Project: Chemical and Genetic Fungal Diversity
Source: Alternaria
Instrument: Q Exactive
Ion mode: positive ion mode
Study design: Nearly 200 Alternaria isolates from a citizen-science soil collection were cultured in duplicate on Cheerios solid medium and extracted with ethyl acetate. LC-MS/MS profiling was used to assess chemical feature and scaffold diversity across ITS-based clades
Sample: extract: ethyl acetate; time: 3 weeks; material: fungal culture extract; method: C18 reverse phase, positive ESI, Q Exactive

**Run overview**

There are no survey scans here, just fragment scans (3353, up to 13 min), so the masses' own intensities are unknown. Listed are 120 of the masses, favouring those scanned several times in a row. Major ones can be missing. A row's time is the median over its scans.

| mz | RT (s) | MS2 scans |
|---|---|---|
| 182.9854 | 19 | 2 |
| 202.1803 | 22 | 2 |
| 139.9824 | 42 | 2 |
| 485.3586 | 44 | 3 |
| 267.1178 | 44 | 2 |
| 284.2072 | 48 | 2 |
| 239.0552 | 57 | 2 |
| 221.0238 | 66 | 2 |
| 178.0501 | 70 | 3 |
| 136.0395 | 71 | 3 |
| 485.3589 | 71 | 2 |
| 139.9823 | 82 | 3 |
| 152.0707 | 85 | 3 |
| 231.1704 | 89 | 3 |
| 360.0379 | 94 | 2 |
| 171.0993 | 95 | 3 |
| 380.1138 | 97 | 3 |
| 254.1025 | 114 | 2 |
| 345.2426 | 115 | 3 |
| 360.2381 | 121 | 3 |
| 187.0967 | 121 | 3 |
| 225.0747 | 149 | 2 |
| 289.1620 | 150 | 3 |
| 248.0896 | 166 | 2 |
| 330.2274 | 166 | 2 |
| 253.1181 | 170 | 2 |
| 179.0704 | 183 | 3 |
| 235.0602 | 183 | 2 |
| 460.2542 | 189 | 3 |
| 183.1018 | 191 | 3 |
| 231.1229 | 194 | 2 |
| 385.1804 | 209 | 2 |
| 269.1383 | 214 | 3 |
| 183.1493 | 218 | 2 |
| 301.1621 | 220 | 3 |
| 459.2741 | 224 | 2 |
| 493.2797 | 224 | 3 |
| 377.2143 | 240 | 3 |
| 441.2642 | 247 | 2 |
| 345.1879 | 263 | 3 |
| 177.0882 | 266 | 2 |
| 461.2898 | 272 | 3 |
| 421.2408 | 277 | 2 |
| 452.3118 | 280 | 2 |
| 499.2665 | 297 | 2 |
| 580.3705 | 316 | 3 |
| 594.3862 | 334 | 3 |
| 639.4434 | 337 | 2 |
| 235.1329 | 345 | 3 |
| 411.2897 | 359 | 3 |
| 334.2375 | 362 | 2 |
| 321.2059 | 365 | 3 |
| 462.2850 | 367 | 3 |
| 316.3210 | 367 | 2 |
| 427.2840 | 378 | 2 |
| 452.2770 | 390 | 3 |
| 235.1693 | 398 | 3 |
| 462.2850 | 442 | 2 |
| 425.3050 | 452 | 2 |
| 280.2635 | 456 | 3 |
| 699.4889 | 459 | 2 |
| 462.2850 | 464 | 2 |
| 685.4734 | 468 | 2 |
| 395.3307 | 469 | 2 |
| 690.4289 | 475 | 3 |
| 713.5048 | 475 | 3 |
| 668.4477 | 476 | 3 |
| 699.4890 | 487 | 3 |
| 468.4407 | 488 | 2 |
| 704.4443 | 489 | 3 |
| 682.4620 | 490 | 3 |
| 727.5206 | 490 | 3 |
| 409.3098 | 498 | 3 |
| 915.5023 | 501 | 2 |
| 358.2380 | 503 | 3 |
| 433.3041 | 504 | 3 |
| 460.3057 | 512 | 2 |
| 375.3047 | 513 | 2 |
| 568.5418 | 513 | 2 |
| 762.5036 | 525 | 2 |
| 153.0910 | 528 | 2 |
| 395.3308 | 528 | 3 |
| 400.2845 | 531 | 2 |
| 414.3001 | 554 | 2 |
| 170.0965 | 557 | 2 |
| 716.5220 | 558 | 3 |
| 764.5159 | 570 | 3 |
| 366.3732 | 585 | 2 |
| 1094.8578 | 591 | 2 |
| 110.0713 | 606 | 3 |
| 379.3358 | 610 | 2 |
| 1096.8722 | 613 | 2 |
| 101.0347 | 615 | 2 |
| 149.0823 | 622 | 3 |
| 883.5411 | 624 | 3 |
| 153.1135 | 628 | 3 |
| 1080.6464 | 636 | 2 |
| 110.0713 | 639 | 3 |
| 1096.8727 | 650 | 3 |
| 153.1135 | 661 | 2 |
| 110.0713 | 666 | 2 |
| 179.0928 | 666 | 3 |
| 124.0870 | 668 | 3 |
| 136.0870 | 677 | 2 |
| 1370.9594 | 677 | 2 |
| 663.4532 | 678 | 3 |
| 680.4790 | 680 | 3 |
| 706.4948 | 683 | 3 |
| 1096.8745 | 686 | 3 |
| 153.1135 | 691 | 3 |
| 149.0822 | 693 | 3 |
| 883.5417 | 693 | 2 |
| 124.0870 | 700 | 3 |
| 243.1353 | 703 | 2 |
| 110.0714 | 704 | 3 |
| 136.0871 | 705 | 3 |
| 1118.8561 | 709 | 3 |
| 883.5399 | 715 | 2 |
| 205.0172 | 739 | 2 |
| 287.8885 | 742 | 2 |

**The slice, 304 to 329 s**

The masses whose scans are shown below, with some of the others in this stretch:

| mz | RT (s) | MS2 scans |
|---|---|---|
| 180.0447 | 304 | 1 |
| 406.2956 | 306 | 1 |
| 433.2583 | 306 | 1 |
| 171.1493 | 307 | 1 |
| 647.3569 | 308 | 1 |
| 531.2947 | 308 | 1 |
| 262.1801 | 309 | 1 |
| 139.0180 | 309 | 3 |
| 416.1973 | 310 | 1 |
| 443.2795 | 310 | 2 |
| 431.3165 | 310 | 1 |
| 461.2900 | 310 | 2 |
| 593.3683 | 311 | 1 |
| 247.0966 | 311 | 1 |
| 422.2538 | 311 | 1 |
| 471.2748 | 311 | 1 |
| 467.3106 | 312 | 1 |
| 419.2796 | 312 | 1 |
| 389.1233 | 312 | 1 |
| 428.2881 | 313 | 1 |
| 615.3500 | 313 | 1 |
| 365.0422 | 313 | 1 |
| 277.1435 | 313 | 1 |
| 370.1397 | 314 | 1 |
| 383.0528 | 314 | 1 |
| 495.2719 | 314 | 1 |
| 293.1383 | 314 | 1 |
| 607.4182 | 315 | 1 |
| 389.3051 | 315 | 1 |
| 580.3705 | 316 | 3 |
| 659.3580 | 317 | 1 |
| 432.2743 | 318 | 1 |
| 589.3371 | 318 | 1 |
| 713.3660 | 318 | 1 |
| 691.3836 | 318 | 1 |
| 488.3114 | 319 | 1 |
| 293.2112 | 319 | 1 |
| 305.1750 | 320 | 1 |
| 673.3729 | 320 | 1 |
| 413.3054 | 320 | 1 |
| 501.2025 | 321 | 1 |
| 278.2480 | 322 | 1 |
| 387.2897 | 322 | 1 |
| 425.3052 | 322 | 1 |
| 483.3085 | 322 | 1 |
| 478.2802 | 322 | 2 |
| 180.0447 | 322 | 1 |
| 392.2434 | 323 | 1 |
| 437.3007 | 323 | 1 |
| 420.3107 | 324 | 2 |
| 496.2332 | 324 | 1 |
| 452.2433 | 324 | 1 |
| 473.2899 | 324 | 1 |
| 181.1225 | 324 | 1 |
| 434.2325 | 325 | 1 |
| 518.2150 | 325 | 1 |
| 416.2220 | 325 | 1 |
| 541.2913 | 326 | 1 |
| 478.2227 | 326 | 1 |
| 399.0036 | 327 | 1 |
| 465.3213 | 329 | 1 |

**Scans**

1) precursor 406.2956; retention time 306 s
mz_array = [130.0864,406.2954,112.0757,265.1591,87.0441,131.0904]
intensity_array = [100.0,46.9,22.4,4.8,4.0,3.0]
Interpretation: Ion formula C24H40NO4+; adduct and structure open. Confidence 0.98.
Peak formulas, by exact mass:
406.2954 = C24H40NO4+ precursor
130.0864 = C6H12NO2+
112.0757 = C6H10NO+

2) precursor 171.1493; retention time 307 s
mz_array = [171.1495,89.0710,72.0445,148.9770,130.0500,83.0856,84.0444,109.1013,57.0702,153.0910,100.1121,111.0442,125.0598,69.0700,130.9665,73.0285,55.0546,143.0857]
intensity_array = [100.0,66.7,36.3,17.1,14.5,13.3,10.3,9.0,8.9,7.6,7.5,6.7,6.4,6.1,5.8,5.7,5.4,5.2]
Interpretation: C9H19N2O+; most likely C9H18N2O as [M+H]+. No structure assigned. Confidence 0.92.
Peak formulas, by exact mass:
171.1495 = C9H19N2O+ precursor
109.1013 = C8H13+ (loss of CH6N2O)
100.1121 = C6H14N+ (loss of C3H5NO)
89.0710 = C3H9N2O+ (loss of C6H10)
84.0444 = C4H6NO+ (loss of C5H13N)
83.0856 = C6H11+ (loss of C3H8N2O)
72.0445 = C3H6NO+ (loss of C6H13N)
69.0700 = C5H9+
57.0702 = C4H9+
55.0546 = C4H7+
Chance of each structure for C9H18N2O [M+H]+:
3-Cyclohexyl-1,1-dimethylurea, CN(C)C(=O)NC1CCCCC1 0.14
other 0.86

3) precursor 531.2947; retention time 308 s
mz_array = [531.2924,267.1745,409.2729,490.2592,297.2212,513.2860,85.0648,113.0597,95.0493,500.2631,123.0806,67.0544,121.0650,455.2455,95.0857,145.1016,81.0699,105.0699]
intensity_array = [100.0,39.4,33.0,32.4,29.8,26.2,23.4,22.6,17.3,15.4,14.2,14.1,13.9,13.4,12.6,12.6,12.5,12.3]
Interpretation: Ion formula C30H43O8+; adduct and structure open. Confidence 0.98.
Peak formulas, by exact mass:
531.2924 = C30H43O8+ precursor
513.2860 = C30H41O7+ (loss of H2O)
409.2729 = C27H37O3+
297.2212 = C21H29O+
267.1745 = C19H23O+
145.1016 = C11H13+
123.0806 = C8H11O+
121.0650 = C8H9O+
113.0597 = C6H9O2+
105.0699 = C8H9+
95.0857 = C7H11+
95.0493 = C6H7O+
85.0648 = C5H9O+
81.0699 = C6H9+
67.0544 = C5H7+

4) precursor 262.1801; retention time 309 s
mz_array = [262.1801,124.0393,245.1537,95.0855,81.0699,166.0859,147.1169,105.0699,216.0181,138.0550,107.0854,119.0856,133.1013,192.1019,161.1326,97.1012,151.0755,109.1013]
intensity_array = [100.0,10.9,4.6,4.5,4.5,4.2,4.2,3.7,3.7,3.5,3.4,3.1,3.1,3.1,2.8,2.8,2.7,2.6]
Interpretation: Ion formula C16H24NO2+; adduct and structure open. Confidence 1.00.
Peak formulas, by exact mass:
262.1801 = C16H24NO2+ precursor
245.1537 = C16H21O2+ (loss of NH3)
192.1019 = C11H14NO2+ (loss of C5H10)
166.0859 = C9H12NO2+ (loss of C7H12)
161.1326 = C12H17+
151.0755 = C9H11O2+
147.1169 = C11H15+
138.0550 = C7H8NO2+
133.1013 = C10H13+
124.0393 = C6H6NO2+
119.0856 = C9H11+
109.1013 = C8H13+
107.0854 = C8H11+
105.0699 = C8H9+
97.1012 = C7H13+
95.0855 = C7H11+
81.0699 = C6H9+

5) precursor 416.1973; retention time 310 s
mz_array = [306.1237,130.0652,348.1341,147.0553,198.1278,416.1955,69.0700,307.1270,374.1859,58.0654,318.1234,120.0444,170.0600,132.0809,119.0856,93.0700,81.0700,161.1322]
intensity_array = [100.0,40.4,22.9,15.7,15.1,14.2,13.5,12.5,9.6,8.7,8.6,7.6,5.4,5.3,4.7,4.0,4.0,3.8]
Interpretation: [M+H]+ of C25H25N3O3; best candidate, uncertain: Aszonalenin A, C=CC(C)(C)C12CC3C(O)=Nc4ccccc4C(=O)N3C1N(C(C)=O)c1ccccc12. Confidence 0.69. Likely class: Indoles and derivatives.
Peak formulas, by exact mass:
416.1955 = C25H26N3O3+ precursor
374.1859 = C23H24N3O2+ (loss of C2H2O)
348.1341 = C20H18N3O3+ (loss of C5H8)
318.1234 = C19H16N3O2+ (loss of C6H10O)
306.1237 = C18H16N3O2+
198.1278 = C14H16N+
170.0600 = C11H8NO+
147.0553 = C8H7N2O+
132.0809 = C9H10N+
130.0652 = C9H8N+
120.0444 = C7H6NO+
119.0856 = C9H11+
93.0700 = C7H9+
81.0700 = C6H9+
69.0700 = C5H9+
58.0654 = C3H8N+
Chance of each structure for C25H25N3O3 [M+H]+:
Aszonalenin A, C=CC(C)(C)C12CC3C(O)=Nc4ccccc4C(=O)N3C1N(C(C)=O)c1ccccc12 0.69
other 0.31

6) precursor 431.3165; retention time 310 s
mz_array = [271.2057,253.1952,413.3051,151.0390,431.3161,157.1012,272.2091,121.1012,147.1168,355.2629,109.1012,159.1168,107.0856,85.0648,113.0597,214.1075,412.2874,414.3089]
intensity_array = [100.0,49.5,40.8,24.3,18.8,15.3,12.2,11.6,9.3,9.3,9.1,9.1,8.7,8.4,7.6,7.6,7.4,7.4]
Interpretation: Ion formula C27H43O4+; adduct and structure open. Confidence 1.00. Likely class: Steroids and steroid derivatives.
Peak formulas, by exact mass:
431.3161 = C27H43O4+ precursor
413.3051 = C27H41O3+ (loss of H2O)
355.2629 = C24H35O2+ (loss of C3H8O2)
271.2057 = C19H27O+
253.1952 = C19H25+
159.1168 = C12H15+
157.1012 = C12H13+
151.0390 = C8H7O3+
147.1168 = C11H15+
121.1012 = C9H13+
113.0597 = C6H9O2+
109.1012 = C8H13+
107.0856 = C8H11+
85.0648 = C5H9O+

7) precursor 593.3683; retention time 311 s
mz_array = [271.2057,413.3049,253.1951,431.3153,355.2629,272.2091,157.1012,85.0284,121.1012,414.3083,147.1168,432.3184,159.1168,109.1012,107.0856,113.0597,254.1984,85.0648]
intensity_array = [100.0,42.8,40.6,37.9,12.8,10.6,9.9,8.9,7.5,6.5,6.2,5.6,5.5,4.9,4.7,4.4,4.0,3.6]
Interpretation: C33H53O9+; most likely C33H52O9 as [M+H]+. No structure assigned. Confidence 0.94. Likely class: Steroids and steroid derivatives.
Peak formulas, by exact mass:
431.3153 = C27H43O4+
413.3049 = C27H41O3+
355.2629 = C24H35O2+
271.2057 = C19H27O+
253.1951 = C19H25+
159.1168 = C12H15+
157.1012 = C12H13+
147.1168 = C11H15+
121.1012 = C9H13+
113.0597 = C6H9O2+
109.1012 = C8H13+
107.0856 = C8H11+
85.0284 = C4H5O2+

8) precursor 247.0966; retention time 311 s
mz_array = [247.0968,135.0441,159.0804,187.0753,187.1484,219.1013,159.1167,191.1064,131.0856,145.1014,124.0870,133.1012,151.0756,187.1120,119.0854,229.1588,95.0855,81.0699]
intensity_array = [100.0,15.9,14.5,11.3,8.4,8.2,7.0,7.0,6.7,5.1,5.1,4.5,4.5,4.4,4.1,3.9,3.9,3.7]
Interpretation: Ion formula C14H15O4+; adduct and structure open. Confidence 1.00.
Peak formulas, by exact mass:
247.0968 = C14H15O4+ precursor
219.1013 = C13H15O3+ (loss of CO)
191.1064 = C12H15O2+ (loss of C2O2)
187.0753 = C12H11O2+ (loss of C2H4O2)
159.1167 = C12H15+ (loss of C2O4)
159.0804 = C11H11O+ (loss of C3H4O3)
151.0756 = C9H11O2+ (loss of C5H4O2)
145.1014 = C11H13+
135.0441 = C8H7O2+
133.1012 = C10H13+
131.0856 = C10H11+
119.0854 = C9H11+
95.0855 = C7H11+
81.0699 = C6H9+

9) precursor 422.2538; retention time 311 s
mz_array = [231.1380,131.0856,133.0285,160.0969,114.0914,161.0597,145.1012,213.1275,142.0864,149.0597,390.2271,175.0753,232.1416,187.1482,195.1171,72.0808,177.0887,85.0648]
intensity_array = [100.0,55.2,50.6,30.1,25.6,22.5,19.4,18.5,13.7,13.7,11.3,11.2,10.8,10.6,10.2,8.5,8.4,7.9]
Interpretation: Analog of Berkedrimane B (CC(=O)NC(C(=O)OC1CCC(C)(C)C2CC=C3C(=O)OCC3(O)C12C)C(C)C); mass difference +14.0157, +CH2. 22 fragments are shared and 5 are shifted. Ion C23H36NO6+, neutral C23H35NO6. The formula is firmer than the structure.
Peak formulas, by exact mass:
390.2271 = C22H32NO5+ (loss of CH4O)
231.1380 = C15H19O2+
213.1275 = C15H17O+
195.1171 = C15H15+
187.1482 = C14H19+
175.0753 = C11H11O2+
161.0597 = C10H9O2+
160.0969 = C7H14NO3+
149.0597 = C9H9O2+
145.1012 = C11H13+
142.0864 = C7H12NO2+
133.0285 = C8H5O2+
131.0856 = C10H11+
114.0914 = C6H12NO+
72.0808 = C4H10N+

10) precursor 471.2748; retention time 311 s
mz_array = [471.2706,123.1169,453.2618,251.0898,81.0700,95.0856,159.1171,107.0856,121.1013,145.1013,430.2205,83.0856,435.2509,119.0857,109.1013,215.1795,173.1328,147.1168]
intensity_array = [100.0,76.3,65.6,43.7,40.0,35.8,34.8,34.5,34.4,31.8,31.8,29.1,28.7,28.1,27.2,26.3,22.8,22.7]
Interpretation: Ion formula C28H39O6+; adduct and structure open. Confidence 0.97.
Peak formulas, by exact mass:
471.2706 = C28H39O6+ precursor
215.1795 = C16H23+
173.1328 = C13H17+
159.1171 = C12H15+
147.1168 = C11H15+
145.1013 = C11H13+
123.1169 = C9H15+
121.1013 = C9H13+
119.0857 = C9H11+
109.1013 = C8H13+
107.0856 = C8H11+
95.0856 = C7H11+
83.0856 = C6H11+
81.0700 = C6H9+

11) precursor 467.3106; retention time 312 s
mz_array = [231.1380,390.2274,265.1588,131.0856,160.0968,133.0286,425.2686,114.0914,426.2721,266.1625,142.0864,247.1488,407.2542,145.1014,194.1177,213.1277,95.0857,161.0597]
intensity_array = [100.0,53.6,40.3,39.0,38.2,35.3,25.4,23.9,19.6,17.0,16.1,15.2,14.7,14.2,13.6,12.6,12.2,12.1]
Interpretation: Formula candidates: C25H43N2O6+, score 0.22. Low-mass fragments fit 160.0968 C7H14NO3+, 145.1014 C11H13+, 142.0864 C7H12NO2+, 131.0856 C10H11+, 114.0914 C6H12NO+, 95.0857 C7H11+.

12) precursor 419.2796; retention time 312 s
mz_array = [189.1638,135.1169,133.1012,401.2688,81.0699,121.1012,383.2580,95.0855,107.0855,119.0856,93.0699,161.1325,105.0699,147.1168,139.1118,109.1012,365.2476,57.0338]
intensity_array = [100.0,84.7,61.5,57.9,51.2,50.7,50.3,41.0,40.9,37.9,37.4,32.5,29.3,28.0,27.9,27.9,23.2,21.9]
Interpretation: C25H39O5+; most likely C25H38O5 as [M+H]+. No structure assigned. Confidence 0.86.
Peak formulas, by exact mass:
401.2688 = C25H37O4+ (loss of H2O)
383.2580 = C25H35O3+ (loss of 2 H2O)
365.2476 = C25H33O2+ (loss of 3 H2O)
189.1638 = C14H21+
161.1325 = C12H17+
147.1168 = C11H15+
139.1118 = C9H15O+
135.1169 = C10H15+
133.1012 = C10H13+
121.1012 = C9H13+
119.0856 = C9H11+
109.1012 = C8H13+
107.0855 = C8H11+
105.0699 = C8H9+
95.0855 = C7H11+
93.0699 = C7H9+
81.0699 = C6H9+
57.0338 = C3H5O+

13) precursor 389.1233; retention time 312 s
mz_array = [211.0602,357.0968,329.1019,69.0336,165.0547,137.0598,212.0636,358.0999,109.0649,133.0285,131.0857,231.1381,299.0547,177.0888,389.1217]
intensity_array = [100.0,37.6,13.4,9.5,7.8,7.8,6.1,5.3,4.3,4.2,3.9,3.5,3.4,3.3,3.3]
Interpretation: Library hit: 3-O-methylfunicone; C20H20O8; [M+H]+; CC=Cc1occ(C(=O)c2c(OC)cc(OC)cc2C(=O)OC)c(=O)c1OC. Belongs to Organic oxygen compounds > Organooxygen compounds.
Peak formulas, by exact mass:
389.1217 = C20H21O8+ precursor
357.0968 = C19H17O7+ (loss of CH4O)
329.1019 = C18H17O6+ (loss of C2H4O2)
299.0547 = C16H11O6+ (loss of C4H10O2)
211.0602 = C10H11O5+
165.0547 = C9H9O3+
137.0598 = C8H9O2+
133.0285 = C8H5O2+
109.0649 = C7H9O+
69.0336 = C4H5O+

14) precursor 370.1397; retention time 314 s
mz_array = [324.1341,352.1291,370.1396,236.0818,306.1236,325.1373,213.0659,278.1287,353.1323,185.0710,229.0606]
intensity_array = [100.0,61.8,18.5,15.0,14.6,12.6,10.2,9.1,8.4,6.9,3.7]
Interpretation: C19H20N3O5+; most likely C19H19N3O5 as [M+H]+. No structure assigned. Confidence 1.00.
Peak formulas, by exact mass:
370.1396 = C19H20N3O5+ precursor
352.1291 = C19H18N3O4+ (loss of H2O)
324.1341 = C18H18N3O3+ (loss of CH2O2)
306.1236 = C18H16N3O2+ (loss of CH2O2 + H2O)
278.1287 = C17H16N3O+ (loss of C2H4O4)
236.0818 = C14H10N3O+
213.0659 = C12H9N2O2+
185.0710 = C11H9N2O+

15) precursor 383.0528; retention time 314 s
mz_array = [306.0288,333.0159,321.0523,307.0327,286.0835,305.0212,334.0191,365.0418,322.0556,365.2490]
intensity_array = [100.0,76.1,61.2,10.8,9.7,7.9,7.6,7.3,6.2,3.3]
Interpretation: Tentatively Isodihydromaldoxin, COC(=O)c1cc(O)cc(OC)c1Oc1cc(C)c(Cl)c(O)c1C(=O)O or a related isomer (C17H15ClO8, [M+H]+). Confidence 0.54. Likely class: Benzene and substituted derivatives.
Peak formulas, by exact mass:
365.0418 = C17H14ClO7+ (loss of H2O)
333.0159 = C16H10ClO6+
321.0523 = C16H14ClO5+ (loss of CH2O3)
306.0288 = C15H11ClO5+•
305.0212 = C15H10ClO5+ (loss of C2H6O3)

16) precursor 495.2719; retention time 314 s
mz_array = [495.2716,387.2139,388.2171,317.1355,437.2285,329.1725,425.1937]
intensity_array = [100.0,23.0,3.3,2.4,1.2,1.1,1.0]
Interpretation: C28H40NaO6+; most likely C28H40O6 as [M+Na]+. No structure assigned. Confidence 0.98.
Peak formulas, by exact mass:
495.2716 = C28H40NaO6+ precursor
437.2285 = C25H34NaO5+ (loss of C3H6O)
425.1937 = C23H30NaO6+ (loss of C5H10)
387.2139 = C21H32NaO5+
329.1725 = C18H26NaO4+
317.1355 = C16H22NaO5+

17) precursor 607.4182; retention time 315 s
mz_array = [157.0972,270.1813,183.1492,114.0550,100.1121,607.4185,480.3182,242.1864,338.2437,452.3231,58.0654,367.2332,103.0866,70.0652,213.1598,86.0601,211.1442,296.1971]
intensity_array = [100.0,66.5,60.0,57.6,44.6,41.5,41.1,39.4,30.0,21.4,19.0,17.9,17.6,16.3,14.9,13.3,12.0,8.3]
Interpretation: C31H55N6O6+; most likely C31H54N6O6 as [M+H]+. No structure assigned. Confidence 0.99.
Peak formulas, by exact mass:
607.4185 = C31H55N6O6+ precursor
480.3182 = C24H42N5O5+
452.3231 = C23H42N5O4+
367.2332 = C18H31N4O4+
338.2437 = C18H32N3O3+
296.1971 = C15H26N3O3+
270.1813 = C13H24N3O3+
242.1864 = C12H24N3O2+
213.1598 = C11H21N2O2+
211.1442 = C11H19N2O2+
183.1492 = C10H19N2O+
157.0972 = C7H13N2O2+
114.0550 = C5H8NO2+
103.0866 = C4H11N2O+
100.1121 = C6H14N+
86.0601 = C4H8NO+
70.0652 = C4H8N+
58.0654 = C3H8N+

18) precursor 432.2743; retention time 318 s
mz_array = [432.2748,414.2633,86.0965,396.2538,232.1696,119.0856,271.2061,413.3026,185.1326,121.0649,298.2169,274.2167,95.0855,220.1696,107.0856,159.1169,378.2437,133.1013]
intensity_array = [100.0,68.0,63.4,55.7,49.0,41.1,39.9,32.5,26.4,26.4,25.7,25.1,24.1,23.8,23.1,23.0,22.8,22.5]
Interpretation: Tentatively Phomacin B, CC1=CC2C=C(C)C(C)C3C(CC(C)C)NC(=O)C23OC(=O)C=CC(O)CC(CO)C1 or a related isomer (C25H37NO5, [M+H]+). Confidence 0.51.
Peak formulas, by exact mass:
432.2748 = C25H38NO5+ precursor
414.2633 = C25H36NO4+ (loss of H2O)
396.2538 = C25H34NO3+ (loss of 2 H2O)
378.2437 = C25H32NO2+ (loss of 3 H2O)
298.2169 = C20H28NO+
274.2167 = C18H28NO+
271.2061 = C19H27O+
232.1696 = C15H22NO+
220.1696 = C14H22NO+
185.1326 = C14H17+
159.1169 = C12H15+
133.1013 = C10H13+
121.0649 = C8H9O+
119.0856 = C9H11+
107.0856 = C8H11+
95.0855 = C7H11+
86.0965 = C5H12N+
Chance of each structure for C25H37NO5 [M+H]+:
Phomacin B, CC1=CC2C=C(C)C(C)C3C(CC(C)C)NC(=O)C23OC(=O)C=CC(O)CC(CO)C1 0.28
Phomacin A, CC1=CC2C=C(C)C(C)C3C(CC(C)C)NC(=O)C23OC(=O)C=CC(O)C(O)C(C)C1 0.13
other 0.59

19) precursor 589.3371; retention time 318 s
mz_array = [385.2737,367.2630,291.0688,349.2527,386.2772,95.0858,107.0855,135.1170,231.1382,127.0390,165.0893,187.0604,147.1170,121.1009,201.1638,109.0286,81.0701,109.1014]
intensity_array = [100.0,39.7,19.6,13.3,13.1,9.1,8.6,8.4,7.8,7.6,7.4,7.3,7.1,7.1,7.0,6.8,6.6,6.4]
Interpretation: C33H49O9+; most likely C33H48O9 as [M+H]+. No structure assigned. Confidence 0.89.
Peak formulas, by exact mass:
385.2737 = C25H37O3+
367.2630 = C25H35O2+
349.2527 = C25H33O+
231.1382 = C15H19O2+
201.1638 = C15H21+
187.0604 = C8H11O5+
147.1170 = C11H15+
135.1170 = C10H15+
127.0390 = C6H7O3+
121.1009 = C9H13+
109.1014 = C8H13+
109.0286 = C6H5O2+
107.0855 = C8H11+
95.0858 = C7H11+
81.0701 = C6H9+

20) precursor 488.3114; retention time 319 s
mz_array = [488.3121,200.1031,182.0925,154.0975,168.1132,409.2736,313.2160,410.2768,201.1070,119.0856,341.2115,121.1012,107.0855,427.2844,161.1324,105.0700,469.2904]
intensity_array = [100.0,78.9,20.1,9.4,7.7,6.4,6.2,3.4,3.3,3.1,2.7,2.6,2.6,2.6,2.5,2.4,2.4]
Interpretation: Formula candidates: C27H42N3O5+, score 0.74. The first would be C27H41N3O5 as [M+H]+. Assuming C27H42N3O5+: peaks explained: 313.2160 C21H29O2+, 200.1031 C8H14N3O3+, 182.0925 C8H12N3O2+, 168.1132 C8H14N3O+, 154.0975 C7H12N3O+.

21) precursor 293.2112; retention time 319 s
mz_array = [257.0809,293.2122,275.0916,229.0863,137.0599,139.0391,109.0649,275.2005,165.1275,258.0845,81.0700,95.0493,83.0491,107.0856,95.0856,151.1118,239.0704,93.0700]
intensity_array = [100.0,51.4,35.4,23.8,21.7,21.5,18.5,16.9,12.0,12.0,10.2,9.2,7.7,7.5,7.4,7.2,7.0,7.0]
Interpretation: Ion formula C18H29O3+; adduct and structure open.

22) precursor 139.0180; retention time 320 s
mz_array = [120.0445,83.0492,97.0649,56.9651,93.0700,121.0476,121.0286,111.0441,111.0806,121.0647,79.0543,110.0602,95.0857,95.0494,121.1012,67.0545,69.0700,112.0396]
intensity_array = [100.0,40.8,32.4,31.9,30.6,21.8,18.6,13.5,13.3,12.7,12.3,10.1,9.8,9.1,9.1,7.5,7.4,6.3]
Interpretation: Probably not a sample metabolite as such: calcium adduct ion, CaC4H7N2O+. This scan alone may not settle the call. Confidence 0.77.

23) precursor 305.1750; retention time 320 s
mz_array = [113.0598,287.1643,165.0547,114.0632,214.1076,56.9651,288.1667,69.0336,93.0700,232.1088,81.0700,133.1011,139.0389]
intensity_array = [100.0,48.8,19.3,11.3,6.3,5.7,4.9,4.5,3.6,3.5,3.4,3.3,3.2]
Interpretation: Ion formula C18H25O4+; adduct and structure open. Confidence 1.00.
Peak formulas, by exact mass:
287.1643 = C18H23O3+ (loss of H2O)
165.0547 = C9H9O3+
113.0598 = C6H9O2+
69.0336 = C4H5O+

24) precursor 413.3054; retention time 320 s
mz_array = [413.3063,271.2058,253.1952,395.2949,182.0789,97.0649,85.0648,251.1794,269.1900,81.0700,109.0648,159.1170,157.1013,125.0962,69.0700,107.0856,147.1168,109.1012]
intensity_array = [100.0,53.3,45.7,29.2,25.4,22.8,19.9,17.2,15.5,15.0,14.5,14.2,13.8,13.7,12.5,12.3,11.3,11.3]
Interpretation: Ion formula C27H41O3+; adduct and structure open. Confidence 0.99. Likely class: Steroids and steroid derivatives.
Peak formulas, by exact mass:
413.3063 = C27H41O3+ precursor
395.2949 = C27H39O2+ (loss of H2O)
271.2058 = C19H27O+
269.1900 = C19H25O+
253.1952 = C19H25+
251.1794 = C19H23+
159.1170 = C12H15+
157.1013 = C12H13+
147.1168 = C11H15+
125.0962 = C8H13O+
109.1012 = C8H13+
109.0648 = C7H9O+
107.0856 = C8H11+
97.0649 = C6H9O+
85.0648 = C5H9O+
81.0700 = C6H9+
69.0700 = C5H9+

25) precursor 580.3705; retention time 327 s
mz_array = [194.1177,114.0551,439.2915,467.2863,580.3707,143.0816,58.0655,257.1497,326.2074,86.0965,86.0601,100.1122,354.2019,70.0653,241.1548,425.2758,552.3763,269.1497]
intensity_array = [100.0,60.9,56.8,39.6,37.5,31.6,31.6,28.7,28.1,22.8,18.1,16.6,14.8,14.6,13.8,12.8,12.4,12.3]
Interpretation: Tentatively CCC(C)C1NC(=O)C2CCCN2C(=O)C(C(C)C)OC(=O)CCNC(=O)C(C)N(C)C(=O)C(C(C)C)N(C)C1=O or a related isomer (C29H49N5O7, [M+H]+). Confidence 0.51. Likely class: Peptidomimetics.
Peak formulas, by exact mass:
580.3707 = C29H50N5O7+ precursor
552.3763 = C28H50N5O6+ (loss of CO)
467.2863 = C23H39N4O6+
439.2915 = C22H39N4O5+
425.2758 = C21H37N4O5+
354.2019 = C17H28N3O5+
326.2074 = C16H28N3O4+
269.1497 = C13H21N2O4+
257.1497 = C12H21N2O4+
241.1548 = C12H21N2O3+
194.1177 = C11H16NO2+
143.0816 = C6H11N2O2+
114.0551 = C5H8NO2+
100.1122 = C6H14N+
86.0965 = C5H12N+
86.0601 = C4H8NO+
70.0653 = C4H8N+
58.0655 = C3H8N+

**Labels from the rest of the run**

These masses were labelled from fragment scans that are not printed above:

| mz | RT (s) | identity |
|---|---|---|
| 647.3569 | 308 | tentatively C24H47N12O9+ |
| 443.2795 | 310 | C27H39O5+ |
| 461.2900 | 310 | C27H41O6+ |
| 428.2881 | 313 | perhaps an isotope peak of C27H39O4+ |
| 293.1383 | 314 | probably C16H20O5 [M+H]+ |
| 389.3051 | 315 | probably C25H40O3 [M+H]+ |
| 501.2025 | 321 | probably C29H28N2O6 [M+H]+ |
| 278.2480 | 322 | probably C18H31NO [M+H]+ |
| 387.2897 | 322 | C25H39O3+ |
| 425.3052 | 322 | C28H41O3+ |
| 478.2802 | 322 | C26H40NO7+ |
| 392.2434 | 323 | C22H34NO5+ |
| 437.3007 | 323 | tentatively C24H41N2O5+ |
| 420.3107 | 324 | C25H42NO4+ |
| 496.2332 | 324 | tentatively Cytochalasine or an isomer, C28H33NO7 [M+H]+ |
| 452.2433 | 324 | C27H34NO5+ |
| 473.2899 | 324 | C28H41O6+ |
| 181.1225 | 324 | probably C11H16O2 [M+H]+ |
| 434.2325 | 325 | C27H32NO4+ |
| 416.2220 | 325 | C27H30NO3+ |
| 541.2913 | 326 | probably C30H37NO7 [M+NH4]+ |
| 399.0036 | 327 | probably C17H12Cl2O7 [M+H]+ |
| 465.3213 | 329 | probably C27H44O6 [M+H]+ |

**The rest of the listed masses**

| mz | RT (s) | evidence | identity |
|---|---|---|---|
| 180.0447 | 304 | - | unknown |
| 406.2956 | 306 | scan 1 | C24H40NO4+ |
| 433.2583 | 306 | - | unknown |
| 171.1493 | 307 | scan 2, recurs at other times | probably C9H18N2O [M+H]+ (perhaps background, or a peak's tail) |
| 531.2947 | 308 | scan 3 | C30H43O8+ |
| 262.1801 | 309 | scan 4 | C16H24NO2+ |
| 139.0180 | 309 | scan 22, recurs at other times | probably a calcium adduct ion (perhaps background, or a peak's tail) |
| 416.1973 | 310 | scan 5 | tentatively Aszonalenin A, C25H25N3O3 [M+H]+ |
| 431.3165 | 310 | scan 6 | C27H43O4+ |
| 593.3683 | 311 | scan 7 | probably C33H52O9 [M+H]+ |
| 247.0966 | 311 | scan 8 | C14H15O4+ |
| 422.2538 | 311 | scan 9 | C23H36NO6+ |
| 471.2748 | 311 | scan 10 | C28H39O6+ |
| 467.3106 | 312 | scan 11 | unknown |
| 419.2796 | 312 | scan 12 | probably C25H38O5 [M+H]+ |
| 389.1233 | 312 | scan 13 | putatively 3-O-methylfunicone, C20H20O8 [M+H]+ |
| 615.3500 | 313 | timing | probably [M+Na]+ of the molecule that gives 593.3683 (C33H52O9) |
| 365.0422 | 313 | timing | probably [M+H-H2O]+ of the molecule that gives 383.0528 (tentatively Isodihydromaldoxin or an isomer) |
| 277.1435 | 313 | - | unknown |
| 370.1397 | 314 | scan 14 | probably C19H19N3O5 [M+H]+ |
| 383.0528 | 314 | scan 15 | tentatively Isodihydromaldoxin or an isomer, C17H15ClO8 [M+H]+ |
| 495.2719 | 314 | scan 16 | probably C28H40O6 [M+Na]+ |
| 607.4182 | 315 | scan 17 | probably C31H54N6O6 [M+H]+ |
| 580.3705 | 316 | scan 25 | tentatively CCC(C)C1NC(=O)C2CCCN2C(=O)C(C(C)C)OC(=O)CCNC(=O)C(C)N(C)C(=O)C(C(C)C)N(C)C1=O or an isomer, C29H49N5O7 [M+H]+ |
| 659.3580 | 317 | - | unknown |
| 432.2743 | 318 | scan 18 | tentatively Phomacin B or an isomer, C25H37NO5 [M+H]+ |
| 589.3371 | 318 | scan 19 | probably C33H48O9 [M+H]+ |
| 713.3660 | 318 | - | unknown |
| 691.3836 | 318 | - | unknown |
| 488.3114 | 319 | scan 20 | unknown |
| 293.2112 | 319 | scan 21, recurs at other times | probably C18H29O3+ (perhaps background, or a peak's tail) |
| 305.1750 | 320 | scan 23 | C18H25O4+ |
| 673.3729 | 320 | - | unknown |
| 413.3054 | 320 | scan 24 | C27H41O3+ |
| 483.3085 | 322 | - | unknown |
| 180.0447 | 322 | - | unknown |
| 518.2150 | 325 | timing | probably [M+Na]+ of the molecule that gives 496.2332 (tentatively Cytochalasine or an isomer) |
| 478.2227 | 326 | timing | probably [M+H-H2O]+ of the molecule that gives 496.2332 (tentatively Cytochalasine or an isomer) |

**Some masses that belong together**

- At 311 s, 2 masses probably come from one molecule, C33H52O9: 593.3683 [M+H]+ and 615.3500 [M+Na]+.
- At 314 s, 2 masses probably come from one molecule, tentatively Isodihydromaldoxin or an isomer (C17H15ClO8): 383.0528 [M+H]+ and 365.0422 [M+H-H2O]+.
- At 324 s, 3 masses probably come from one molecule, tentatively Cytochalasine or an isomer (C28H33NO7): 496.2332 [M+H]+, 518.2150 [M+Na]+ and 478.2227 [M+H-H2O]+.